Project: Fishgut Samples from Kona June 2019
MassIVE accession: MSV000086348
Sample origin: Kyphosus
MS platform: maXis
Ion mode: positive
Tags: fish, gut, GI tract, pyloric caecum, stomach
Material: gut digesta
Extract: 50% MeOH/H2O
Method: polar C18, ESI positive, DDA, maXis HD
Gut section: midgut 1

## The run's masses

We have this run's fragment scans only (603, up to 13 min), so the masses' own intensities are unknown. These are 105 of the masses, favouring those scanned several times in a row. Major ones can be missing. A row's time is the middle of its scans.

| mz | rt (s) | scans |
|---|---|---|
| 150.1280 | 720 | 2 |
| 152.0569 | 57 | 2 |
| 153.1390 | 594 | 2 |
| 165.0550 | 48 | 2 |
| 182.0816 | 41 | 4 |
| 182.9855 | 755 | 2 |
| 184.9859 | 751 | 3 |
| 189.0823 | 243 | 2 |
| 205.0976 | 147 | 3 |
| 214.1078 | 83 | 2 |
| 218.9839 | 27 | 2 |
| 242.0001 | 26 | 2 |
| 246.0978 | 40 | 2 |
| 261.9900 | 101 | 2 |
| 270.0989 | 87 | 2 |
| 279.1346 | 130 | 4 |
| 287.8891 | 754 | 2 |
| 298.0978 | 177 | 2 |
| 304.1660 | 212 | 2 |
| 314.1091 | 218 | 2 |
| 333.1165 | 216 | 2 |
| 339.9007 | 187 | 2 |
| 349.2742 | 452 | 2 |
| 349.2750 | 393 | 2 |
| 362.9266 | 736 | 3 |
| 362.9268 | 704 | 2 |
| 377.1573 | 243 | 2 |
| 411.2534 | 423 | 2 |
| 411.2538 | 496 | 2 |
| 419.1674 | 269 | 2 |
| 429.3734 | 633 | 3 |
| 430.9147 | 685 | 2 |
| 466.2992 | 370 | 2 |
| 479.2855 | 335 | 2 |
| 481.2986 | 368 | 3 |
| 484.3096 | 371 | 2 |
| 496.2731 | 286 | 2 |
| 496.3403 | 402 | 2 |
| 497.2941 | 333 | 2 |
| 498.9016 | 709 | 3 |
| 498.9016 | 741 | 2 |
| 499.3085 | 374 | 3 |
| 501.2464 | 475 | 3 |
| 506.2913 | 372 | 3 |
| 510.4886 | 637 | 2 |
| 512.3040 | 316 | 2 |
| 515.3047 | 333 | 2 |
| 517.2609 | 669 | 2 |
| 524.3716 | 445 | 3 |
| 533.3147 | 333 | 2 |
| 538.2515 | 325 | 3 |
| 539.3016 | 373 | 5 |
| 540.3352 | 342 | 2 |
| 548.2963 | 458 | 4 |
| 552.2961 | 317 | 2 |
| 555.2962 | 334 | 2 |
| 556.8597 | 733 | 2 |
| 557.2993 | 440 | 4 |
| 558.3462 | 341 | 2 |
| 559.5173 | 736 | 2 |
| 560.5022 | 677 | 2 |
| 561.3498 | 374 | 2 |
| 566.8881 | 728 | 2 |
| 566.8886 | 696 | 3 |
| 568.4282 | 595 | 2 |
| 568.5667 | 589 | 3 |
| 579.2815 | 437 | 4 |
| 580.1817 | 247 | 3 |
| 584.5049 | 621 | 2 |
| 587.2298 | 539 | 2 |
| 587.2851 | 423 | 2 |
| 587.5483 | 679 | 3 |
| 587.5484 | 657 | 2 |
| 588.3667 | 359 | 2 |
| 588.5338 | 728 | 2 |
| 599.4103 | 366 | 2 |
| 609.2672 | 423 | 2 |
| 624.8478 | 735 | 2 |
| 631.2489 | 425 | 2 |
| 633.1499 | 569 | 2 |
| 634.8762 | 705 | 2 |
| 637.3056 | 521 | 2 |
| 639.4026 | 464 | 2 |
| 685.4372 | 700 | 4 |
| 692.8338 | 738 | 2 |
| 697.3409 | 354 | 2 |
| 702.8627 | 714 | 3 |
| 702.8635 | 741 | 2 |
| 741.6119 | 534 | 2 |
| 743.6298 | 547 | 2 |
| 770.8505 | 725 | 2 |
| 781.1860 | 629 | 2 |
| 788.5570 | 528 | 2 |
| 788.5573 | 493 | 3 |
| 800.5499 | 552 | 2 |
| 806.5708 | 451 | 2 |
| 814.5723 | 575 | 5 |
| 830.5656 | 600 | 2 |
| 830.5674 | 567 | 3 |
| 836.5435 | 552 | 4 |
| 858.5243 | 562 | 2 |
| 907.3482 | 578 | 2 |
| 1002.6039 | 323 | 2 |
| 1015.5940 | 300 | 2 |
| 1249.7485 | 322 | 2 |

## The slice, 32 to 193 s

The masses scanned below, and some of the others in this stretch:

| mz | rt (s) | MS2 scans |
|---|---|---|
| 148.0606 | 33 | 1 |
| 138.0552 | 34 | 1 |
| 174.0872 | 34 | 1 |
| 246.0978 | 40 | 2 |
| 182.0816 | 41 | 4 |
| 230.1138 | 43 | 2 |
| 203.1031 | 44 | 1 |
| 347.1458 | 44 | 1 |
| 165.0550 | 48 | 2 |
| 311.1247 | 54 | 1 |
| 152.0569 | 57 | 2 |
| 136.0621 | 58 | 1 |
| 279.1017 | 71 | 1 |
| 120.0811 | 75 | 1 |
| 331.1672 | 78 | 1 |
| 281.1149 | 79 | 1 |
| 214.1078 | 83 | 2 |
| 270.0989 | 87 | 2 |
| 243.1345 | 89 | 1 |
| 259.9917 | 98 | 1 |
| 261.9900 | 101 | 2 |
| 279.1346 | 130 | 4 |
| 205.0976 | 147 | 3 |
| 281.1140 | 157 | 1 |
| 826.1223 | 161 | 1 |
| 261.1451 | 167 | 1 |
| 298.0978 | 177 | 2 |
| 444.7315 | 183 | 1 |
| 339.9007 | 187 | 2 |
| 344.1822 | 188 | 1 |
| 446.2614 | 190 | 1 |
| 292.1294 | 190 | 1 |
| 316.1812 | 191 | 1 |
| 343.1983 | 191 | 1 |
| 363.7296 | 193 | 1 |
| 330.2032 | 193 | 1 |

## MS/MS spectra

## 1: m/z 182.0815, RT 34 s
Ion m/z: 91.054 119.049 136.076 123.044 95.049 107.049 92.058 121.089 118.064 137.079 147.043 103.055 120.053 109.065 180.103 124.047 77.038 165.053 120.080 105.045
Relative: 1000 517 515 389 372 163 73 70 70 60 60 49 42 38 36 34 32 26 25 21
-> [M+H]+ of Tyrosine (C9H11NO3); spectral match. NC(Cc1ccc(O)cc1)C(=O)O No standard was run, so an isomer is possible.
Peak formulas, by exact mass: 147.043: C9H7O2+ (loss of H2O + NH3) | 136.076: C8H10NO+ tyrosine immonium | 123.044: C7H7O2+ (loss of C2H5NO) | 119.049: C8H7O+ (loss of CH5NO2) | 118.064: C8H8N+ (loss of CH2O2 + H2O) | 109.065: C7H9O+ (loss of C2H3NO2) | 107.049: C7H7O+ hydroxybenzyl | 103.055: C8H7+ (loss of CH5NO3) | 95.049: C6H7O+ (loss of C3H5NO2) | 91.054: C7H7+ benzyl/tropylium | 77.038: C6H5+ phenyl

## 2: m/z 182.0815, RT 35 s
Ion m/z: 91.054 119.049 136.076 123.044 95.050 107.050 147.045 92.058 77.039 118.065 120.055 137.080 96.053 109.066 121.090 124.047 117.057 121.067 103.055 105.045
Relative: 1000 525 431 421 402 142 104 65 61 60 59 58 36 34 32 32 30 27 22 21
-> Tyrosine, C9H11NO3, [M+H]+, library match (level 2). SMILES NC(Cc1ccc(O)cc1)C(=O)O. Compound class: Carboxylic acids and derivatives.
Peak formulas, by exact mass: 147.045: C9H7O2+ (loss of H2O + NH3) | 136.076: C8H10NO+ tyrosine immonium | 123.044: C7H7O2+ (loss of C2H5NO) | 119.049: C8H7O+ (loss of CH5NO2) | 107.050: C7H7O+ hydroxybenzyl | 95.050: C6H7O+ (loss of C3H5NO2) | 91.054: C7H7+ benzyl/tropylium | 77.039: C6H5+ phenyl

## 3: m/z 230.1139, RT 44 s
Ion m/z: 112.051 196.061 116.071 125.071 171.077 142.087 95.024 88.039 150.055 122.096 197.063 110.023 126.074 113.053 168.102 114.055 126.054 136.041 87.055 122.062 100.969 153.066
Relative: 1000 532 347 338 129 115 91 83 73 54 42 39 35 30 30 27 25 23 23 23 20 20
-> [M+H]+ of C9H15N3O4; a weak lead is asparagylproline, NC(=O)CC(N)C(=O)N1CCCC1C(=O)O or something close to it. Likely class: Carboxylic acids and derivatives.
Peak formulas, by exact mass: 171.077: C7H11N2O3+ (loss of C2H5NO) | 150.055: C8H8NO2+ | 142.087: C7H12NO2+ (loss of C2H4N2O2) | 125.071: C6H9N2O+ (loss of C3H7NO3) | 122.096: C8H12N+ (loss of CH4N2O4) | 116.071: C5H10NO2+ (loss of C4H6N2O2) | 112.051: C4H6N3O+ (loss of C5H10O3) | 95.024: C4H3N2O+ (loss of C5H13NO3) | 88.039: C3H6NO2+ (loss of C6H10N2O2)

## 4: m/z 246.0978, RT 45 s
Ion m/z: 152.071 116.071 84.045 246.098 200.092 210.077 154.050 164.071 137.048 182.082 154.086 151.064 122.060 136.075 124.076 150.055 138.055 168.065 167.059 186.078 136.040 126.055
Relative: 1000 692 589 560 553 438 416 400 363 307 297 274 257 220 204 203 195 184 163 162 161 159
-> [M+H]+ of C10H15NO6; best candidate, uncertain: Mycosporine glycine, COC1=C(NCC(=O)O)CC(O)(CO)CC1=O. Likely class: Carboxylic acids and derivatives.
Peak formulas, by exact mass: 246.098: C10H16NO6+ precursor | 210.077: C10H12NO4+ (loss of 2 H2O) | 200.092: C9H14NO4+ (loss of CH2O2) | 182.082: C9H12NO3+ (loss of CH2O2 + H2O) | 168.065: C8H10NO3+ (loss of C2H6O3) | 164.071: C9H10NO2+ | 154.086: C8H12NO2+ (loss of C2H4O4) | 154.050: C7H8NO3+ (loss of C3H8O3) | 152.071: C8H10NO2+ (loss of C2H6O4) | 151.064: C8H9NO2+• | 150.055: C8H8NO2+ | 138.055: C7H8NO2+ (loss of C3H8O4) | 137.048: C7H7NO2+• | 136.075: C8H10NO+ (loss of C2H6O5) | 136.040: C7H6NO2+ | 126.055: C6H8NO2+ (loss of C4H8O4) | 124.076: C7H10NO+ (loss of C3H6O5) | 122.060: C7H8NO+ (loss of C3H8O5) | 116.071: C5H10NO2+ (loss of C5H6O4) | 84.045: C4H6NO+ (loss of C6H10O5)
Ranked candidates for C10H15NO6 [M+H]+: Mycosporine glycine, COC1=C(NCC(=O)O)CC(O)(CO)CC1=O: 56% | other: 44%

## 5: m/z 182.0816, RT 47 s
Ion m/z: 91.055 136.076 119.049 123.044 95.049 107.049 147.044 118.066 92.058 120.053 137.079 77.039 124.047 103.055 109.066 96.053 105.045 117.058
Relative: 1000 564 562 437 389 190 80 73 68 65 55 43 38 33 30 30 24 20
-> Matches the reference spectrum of Tyrosine. Formula C9H11NO3, ion [M+H]+, structure NC(Cc1ccc(O)cc1)C(=O)O. Isomers are not excluded.
Peak formulas, by exact mass: 147.044: C9H7O2+ (loss of H2O + NH3) | 136.076: C8H10NO+ tyrosine immonium | 123.044: C7H7O2+ (loss of C2H5NO) | 119.049: C8H7O+ (loss of CH5NO2) | 118.066: C8H8N+ (loss of CH2O2 + H2O) | 109.066: C7H9O+ (loss of C2H3NO2) | 107.049: C7H7O+ hydroxybenzyl | 103.055: C8H7+ (loss of CH5NO3) | 95.049: C6H7O+ (loss of C3H5NO2) | 91.055: C7H7+ benzyl/tropylium | 77.039: C6H5+ phenyl

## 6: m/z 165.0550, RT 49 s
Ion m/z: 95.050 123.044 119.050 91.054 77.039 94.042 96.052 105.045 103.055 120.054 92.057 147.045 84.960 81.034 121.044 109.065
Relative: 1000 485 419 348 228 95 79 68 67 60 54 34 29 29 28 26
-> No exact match. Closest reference: Tropic acid, O=C(O)C(CO)c1ccccc1 ([M+H-H2O]+ 149.0597), shifted by +15.9949 (+O). (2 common, 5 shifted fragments) Ion formula C9H9O3+. The scaffold is a hypothesis.
Peak formulas, by exact mass: 147.045: C9H7O2+ (loss of H2O) | 123.044: C7H7O2+ (loss of C2H2O) | 119.050: C8H7O+ (loss of CH2O2) | 109.065: C7H9O+ (loss of C2O2) | 103.055: C8H7+ (loss of CH2O3) | 95.050: C6H7O+ (loss of C3H2O2) | 91.054: C7H7+ (loss of C2H2O3) | 77.039: C6H5+ (loss of C3H4O3)

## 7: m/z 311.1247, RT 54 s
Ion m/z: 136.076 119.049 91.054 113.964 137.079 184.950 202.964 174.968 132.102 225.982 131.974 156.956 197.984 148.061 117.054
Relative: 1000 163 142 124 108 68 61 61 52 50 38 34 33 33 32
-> [M+H]+ of C14H18N2O6; a weak lead is tyrosylglutamic acid, NC(Cc1ccc(O)cc1)C(=O)NC(CCC(=O)O)C(=O)O or something close to it. Likely class: Carboxylic acids and derivatives.
Peak formulas, by exact mass: 136.076: C8H10NO+ (loss of C6H9NO5) | 132.102: C6H14NO2+ (loss of C8H5NO4) | 119.049: C8H7O+ (loss of C6H12N2O5) | 91.054: C7H7+

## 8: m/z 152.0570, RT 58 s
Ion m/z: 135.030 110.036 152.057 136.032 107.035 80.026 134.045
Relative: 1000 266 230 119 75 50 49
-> The ion is C5H6N5O+. Likely class: Imidazopyrimidines.
Peak formulas, by exact mass: 152.057: C5H6N5O+ precursor | 135.030: C5H3N4O+ (loss of NH3) | 110.036: C4H4N3O+ (loss of CH2N2) | 107.035: C4H3N4+ (loss of CH3NO)

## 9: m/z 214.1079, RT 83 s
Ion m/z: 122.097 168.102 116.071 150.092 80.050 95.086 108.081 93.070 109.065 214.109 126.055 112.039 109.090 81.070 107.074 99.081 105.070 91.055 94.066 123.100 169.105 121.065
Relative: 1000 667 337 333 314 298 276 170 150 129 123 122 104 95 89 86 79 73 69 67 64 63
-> [M+H]+ of C10H15NO4. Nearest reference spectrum kainic acid, C=C(C)C1CNC(C(=O)O)C1CC(=O)O; the fit is partial, so an isomer is as likely. Compound class: Organic acids and derivatives / Carboxylic acids and derivatives.
Peak formulas, by exact mass: 214.109: C10H16NO4+ precursor | 168.102: C9H14NO2+ (loss of CH2O2) | 150.092: C9H12NO+ (loss of CH2O2 + H2O) | 126.055: C6H8NO2+ (loss of C4H8O2) | 122.097: C8H12N+ (loss of C2H4O4) | 121.065: C8H9O+ (loss of C2H7NO3) | 112.039: C5H6NO2+ (loss of C5H10O2) | 109.065: C7H9O+ (loss of C3H7NO3) | 108.081: C7H10N+ (loss of C3H6O4) | 105.070: C8H9+ (loss of C2H7NO4) | 99.081: C6H11O+ (loss of C4H5NO3) | 95.086: C7H11+ (loss of C3H5NO4) | 94.066: C6H8N+ (loss of C4H8O4) | 93.070: C7H9+ (loss of C3H7NO4) | 81.070: C6H9+ (loss of C4H7NO4) | 80.050: C5H6N+ (loss of C5H10O4)

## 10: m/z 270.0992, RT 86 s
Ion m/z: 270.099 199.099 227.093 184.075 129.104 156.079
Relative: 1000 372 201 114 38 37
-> Precursor loses HNCO to 227.093. No confident formula. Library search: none.

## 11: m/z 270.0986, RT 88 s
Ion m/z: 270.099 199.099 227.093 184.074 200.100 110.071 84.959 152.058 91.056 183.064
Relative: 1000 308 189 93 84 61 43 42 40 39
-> Precursor loses HNCO to 227.093. Formula candidates: C13H12N5O2+, score 0.67. Top candidate: [M+H]+ of C13H11N5O2. If C13H12N5O2+: fragments: 227.093 C12H11N4O+, 199.099 C11H11N4+, 152.058 C5H6N5O+, 110.071 C5H8N3+. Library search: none.

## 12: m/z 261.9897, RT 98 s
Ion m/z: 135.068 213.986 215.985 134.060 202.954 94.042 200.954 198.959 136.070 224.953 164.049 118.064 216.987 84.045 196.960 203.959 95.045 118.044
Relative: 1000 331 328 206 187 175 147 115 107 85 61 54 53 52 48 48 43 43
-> Ion formula probably C9H11BrNO3+. What was isolated is the M+2 isotope of that ion.

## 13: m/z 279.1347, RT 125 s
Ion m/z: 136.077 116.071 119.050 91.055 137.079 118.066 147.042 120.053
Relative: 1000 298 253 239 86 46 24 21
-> [M+H]+ of C14H18N2O4. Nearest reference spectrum tyrosyl-proline, N1(C(=O)C(N)Cc2ccc(O)cc2)CCCC1C(=O)O; the fit is partial, so an isomer is as likely. Compound class: Carboxylic acids and derivatives.
Peak formulas, by exact mass: 136.077: C8H10NO+ (loss of C6H9NO3) | 119.050: C8H7O+ (loss of C6H12N2O3) | 118.066: C8H8N+ (loss of C6H11NO4) | 116.071: C5H10NO2+ (loss of C9H9NO2) | 91.055: C7H7+ (loss of C7H12N2O4)

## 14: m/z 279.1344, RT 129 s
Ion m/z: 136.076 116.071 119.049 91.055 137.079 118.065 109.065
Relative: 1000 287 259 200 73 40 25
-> C14H18N2O4, [M+H]+: tyrosyl-proline or an isomer (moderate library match). NC(Cc1ccc(O)cc1)C(=O)N1CCCC1C(=O)O. Compound class: Organic acids and derivatives / Carboxylic acids and derivatives.
Peak formulas, by exact mass: 136.076: C8H10NO+ (loss of C6H9NO3) | 119.049: C8H7O+ (loss of C6H12N2O3) | 118.065: C8H8N+ (loss of C6H11NO4) | 116.071: C5H10NO2+ (loss of C9H9NO2) | 91.055: C7H7+ (loss of C7H12N2O4)

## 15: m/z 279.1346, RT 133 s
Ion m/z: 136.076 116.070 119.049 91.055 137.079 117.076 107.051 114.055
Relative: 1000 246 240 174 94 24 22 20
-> [M+H]+ of C14H18N2O4. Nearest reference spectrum tyrosyl-proline, NC(Cc1ccc(O)cc1)C(=O)N1CCCC1C(=O)O; the fit is partial, so an isomer is as likely. Compound class: Organic acids and derivatives / Carboxylic acids and derivatives.
Peak formulas, by exact mass: 136.076: C8H10NO+ (loss of C6H9NO3) | 119.049: C8H7O+ (loss of C6H12N2O3) | 116.070: C5H10NO2+ (loss of C9H9NO2) | 114.055: C5H8NO2+ (loss of C9H11NO2) | 91.055: C7H7+ (loss of C7H12N2O4)

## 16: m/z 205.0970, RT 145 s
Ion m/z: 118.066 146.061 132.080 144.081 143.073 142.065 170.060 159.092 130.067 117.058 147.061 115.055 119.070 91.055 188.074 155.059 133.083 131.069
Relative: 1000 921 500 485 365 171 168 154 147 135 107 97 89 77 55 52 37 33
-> Neutral formula C11H12N2O2 ([M+H]+); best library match Tryptophan, SMILES NC(Cc1c[nH]c2ccccc12)C(=O)O. No standard was run, so an isomer is possible. Compound class: Indoles and derivatives.
Peak formulas, by exact mass: 170.060: C11H8NO+ (loss of H2O + NH3) | 159.092: C10H11N2+ tryptophan immonium | 146.061: C9H8NO+ (loss of C2H5NO) | 144.081: C10H10N+ (loss of CH3NO2) | 143.073: C10H9N+• | 142.065: C10H8N+ (loss of CH5NO2) | 132.080: C9H10N+ (loss of C2H3NO2) | 118.066: C8H8N+ (loss of C3H5NO2) | 117.058: C8H7N+• | 115.055: C9H7+ (loss of C2H6N2O2) | 91.055: C7H7+ (loss of C4H6N2O2)

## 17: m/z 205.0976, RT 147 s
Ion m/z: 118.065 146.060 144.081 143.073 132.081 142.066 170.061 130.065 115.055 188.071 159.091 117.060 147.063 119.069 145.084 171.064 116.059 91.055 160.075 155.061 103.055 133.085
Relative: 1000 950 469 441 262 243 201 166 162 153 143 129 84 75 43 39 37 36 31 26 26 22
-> Level 2: Tryptophan | C11H12N2O2 | [M+H]+ | NC(Cc1c[nH]c2ccccc12)C(=O)O. Belongs to Indoles and derivatives.
Peak formulas, by exact mass: 188.071: C11H10NO2+ (loss of NH3) | 170.061: C11H8NO+ (loss of H2O + NH3) | 159.091: C10H11N2+ tryptophan immonium | 146.060: C9H8NO+ (loss of C2H5NO) | 144.081: C10H10N+ (loss of CH3NO2) | 143.073: C10H9N+• | 142.066: C10H8N+ (loss of CH5NO2) | 132.081: C9H10N+ (loss of C2H3NO2) | 130.065: C9H8N+ indolylmethyl (quinolinium) | 118.065: C8H8N+ (loss of C3H5NO2) | 115.055: C9H7+ (loss of C2H6N2O2)

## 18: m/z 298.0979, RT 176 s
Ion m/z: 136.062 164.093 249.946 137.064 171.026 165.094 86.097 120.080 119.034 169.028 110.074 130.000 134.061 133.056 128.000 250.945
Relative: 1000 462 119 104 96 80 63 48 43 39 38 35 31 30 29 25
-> Ion C11H16N5O3S+, likely [M+H]+ of C11H15N5O3S; structure open.
Peak formulas, by exact mass: 164.093: C7H10N5+ (loss of C4H6O3S) | 136.062: C5H6N5+ (loss of C6H10O3S) | 120.080: C8H10N+ (loss of C3H6N4O3S) | 86.097: C5H12N+
Ranked candidates for C11H15N5O3S [M+H]+: 5'-methylthioadenosine, CSCC1OC(n2cnc3c(N)ncnc32)C(O)C1O: 26% | CC1(n2cnc3c(N)ncnc32)OC(CO)C(O)C1S: 3% | other: 71%

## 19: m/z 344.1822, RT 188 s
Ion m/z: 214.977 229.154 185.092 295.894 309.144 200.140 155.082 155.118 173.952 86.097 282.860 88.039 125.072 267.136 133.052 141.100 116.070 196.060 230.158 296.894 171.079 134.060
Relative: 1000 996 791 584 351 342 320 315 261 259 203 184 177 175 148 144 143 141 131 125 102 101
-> Ion C15H26N3O6+, likely [M+H]+ of C15H25N3O6; structure open.
Peak formulas, by exact mass: 309.144: C15H21N2O5+ (loss of H2O + NH3) | 267.136: C13H19N2O4+ (loss of C2H7NO2) | 229.154: C11H21N2O3+ (loss of C4H5NO3) | 200.140: C9H18N3O2+ (loss of C6H8O4) | 196.060: C9H10NO4+ (loss of C6H16N2O2) | 185.092: C8H13N2O3+ (loss of C7H13NO3) | 171.079: C10H9N3+• | 155.118: C8H15N2O+ (loss of C7H11NO5) | 155.082: C7H11N2O2+ (loss of C8H15NO4) | 134.060: C8H8NO+ | 133.052: C8H7NO+• | 125.072: C6H9N2O+ | 116.070: C5H10NO2+ | 88.039: C3H6NO2+ | 86.097: C5H12N+
Ranked candidates for C15H25N3O6 [M+H]+: Asp-Pro-Ile, CCC(C)C(NC(=O)C1CCCN1C(=O)C(N)CC(=O)O)C(=O)O: 14% | Asp-Pro-Leu, CC(C)CC(NC(=O)C1CCCN1C(=O)C(N)CC(=O)O)C(=O)O: 6% | other: 80%

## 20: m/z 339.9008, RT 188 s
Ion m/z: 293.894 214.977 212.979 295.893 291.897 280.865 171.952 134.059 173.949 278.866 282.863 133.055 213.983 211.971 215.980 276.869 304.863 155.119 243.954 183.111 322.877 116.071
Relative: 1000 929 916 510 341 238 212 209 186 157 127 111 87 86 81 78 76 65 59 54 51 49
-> Reads as inorganic or metal-containing ion.

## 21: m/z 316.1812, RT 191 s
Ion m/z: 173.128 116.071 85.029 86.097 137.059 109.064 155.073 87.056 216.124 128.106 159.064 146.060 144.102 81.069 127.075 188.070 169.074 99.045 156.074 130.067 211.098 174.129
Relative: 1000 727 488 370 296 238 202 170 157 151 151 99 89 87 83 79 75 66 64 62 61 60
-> Low-mass fragments fit 116.071 C5H10NO2+, 86.097 C5H12N+, 85.029 C4H5O2+. Often a marker: 86.097 (leucine or isoleucine immonium); isomers are possible. No confident formula. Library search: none.

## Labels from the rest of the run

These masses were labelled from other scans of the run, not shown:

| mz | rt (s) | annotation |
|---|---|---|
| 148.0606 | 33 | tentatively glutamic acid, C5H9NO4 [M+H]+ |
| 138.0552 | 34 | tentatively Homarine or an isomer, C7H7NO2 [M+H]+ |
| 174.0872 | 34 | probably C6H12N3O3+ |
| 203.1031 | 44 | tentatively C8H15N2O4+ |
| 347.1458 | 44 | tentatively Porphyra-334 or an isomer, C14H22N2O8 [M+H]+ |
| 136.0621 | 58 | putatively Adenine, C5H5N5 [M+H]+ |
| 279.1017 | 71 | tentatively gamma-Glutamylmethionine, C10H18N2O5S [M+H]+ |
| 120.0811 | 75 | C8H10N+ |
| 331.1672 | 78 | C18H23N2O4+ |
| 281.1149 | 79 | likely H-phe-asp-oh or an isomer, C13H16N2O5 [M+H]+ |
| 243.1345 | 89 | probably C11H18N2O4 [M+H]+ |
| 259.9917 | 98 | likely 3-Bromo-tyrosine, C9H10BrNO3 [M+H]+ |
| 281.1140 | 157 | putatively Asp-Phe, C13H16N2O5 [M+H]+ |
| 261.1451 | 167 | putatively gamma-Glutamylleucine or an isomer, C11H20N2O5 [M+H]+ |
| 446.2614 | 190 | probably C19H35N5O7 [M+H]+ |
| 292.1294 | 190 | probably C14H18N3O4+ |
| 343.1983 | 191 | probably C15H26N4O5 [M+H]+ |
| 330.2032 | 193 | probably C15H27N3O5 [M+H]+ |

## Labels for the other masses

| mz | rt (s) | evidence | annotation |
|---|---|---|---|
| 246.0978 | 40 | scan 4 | tentatively Mycosporine glycine, C10H15NO6 [M+H]+ |
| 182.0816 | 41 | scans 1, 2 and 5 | putatively Tyrosine, C9H11NO3 [M+H]+ |
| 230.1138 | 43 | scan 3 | tentatively asparagylproline or an isomer, C9H15N3O4 [M+H]+ |
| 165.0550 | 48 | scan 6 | C9H9O3+ |
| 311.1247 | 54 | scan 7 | tentatively tyrosylglutamic acid or an isomer, C14H18N2O6 [M+H]+ |
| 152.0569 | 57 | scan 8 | C5H6N5O+ |
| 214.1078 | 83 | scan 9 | tentatively kainic acid or an isomer, C10H15NO4 [M+H]+ |
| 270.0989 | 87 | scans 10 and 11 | unassigned |
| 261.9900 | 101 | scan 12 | perhaps an isotope peak of C9H11BrNO3+ |
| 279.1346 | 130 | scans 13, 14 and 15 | tentatively tyrosyl-proline or an isomer, C14H18N2O4 [M+H]+ |
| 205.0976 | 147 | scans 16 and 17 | putatively Tryptophan, C11H12N2O2 [M+H]+ |
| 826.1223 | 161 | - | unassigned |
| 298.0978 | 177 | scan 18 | probably C11H15N5O3S [M+H]+ |
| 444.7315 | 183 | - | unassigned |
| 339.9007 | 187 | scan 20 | probably an inorganic or metal-containing ion |
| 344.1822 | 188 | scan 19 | probably C15H25N3O6 [M+H]+ |
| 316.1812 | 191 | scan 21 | unassigned |
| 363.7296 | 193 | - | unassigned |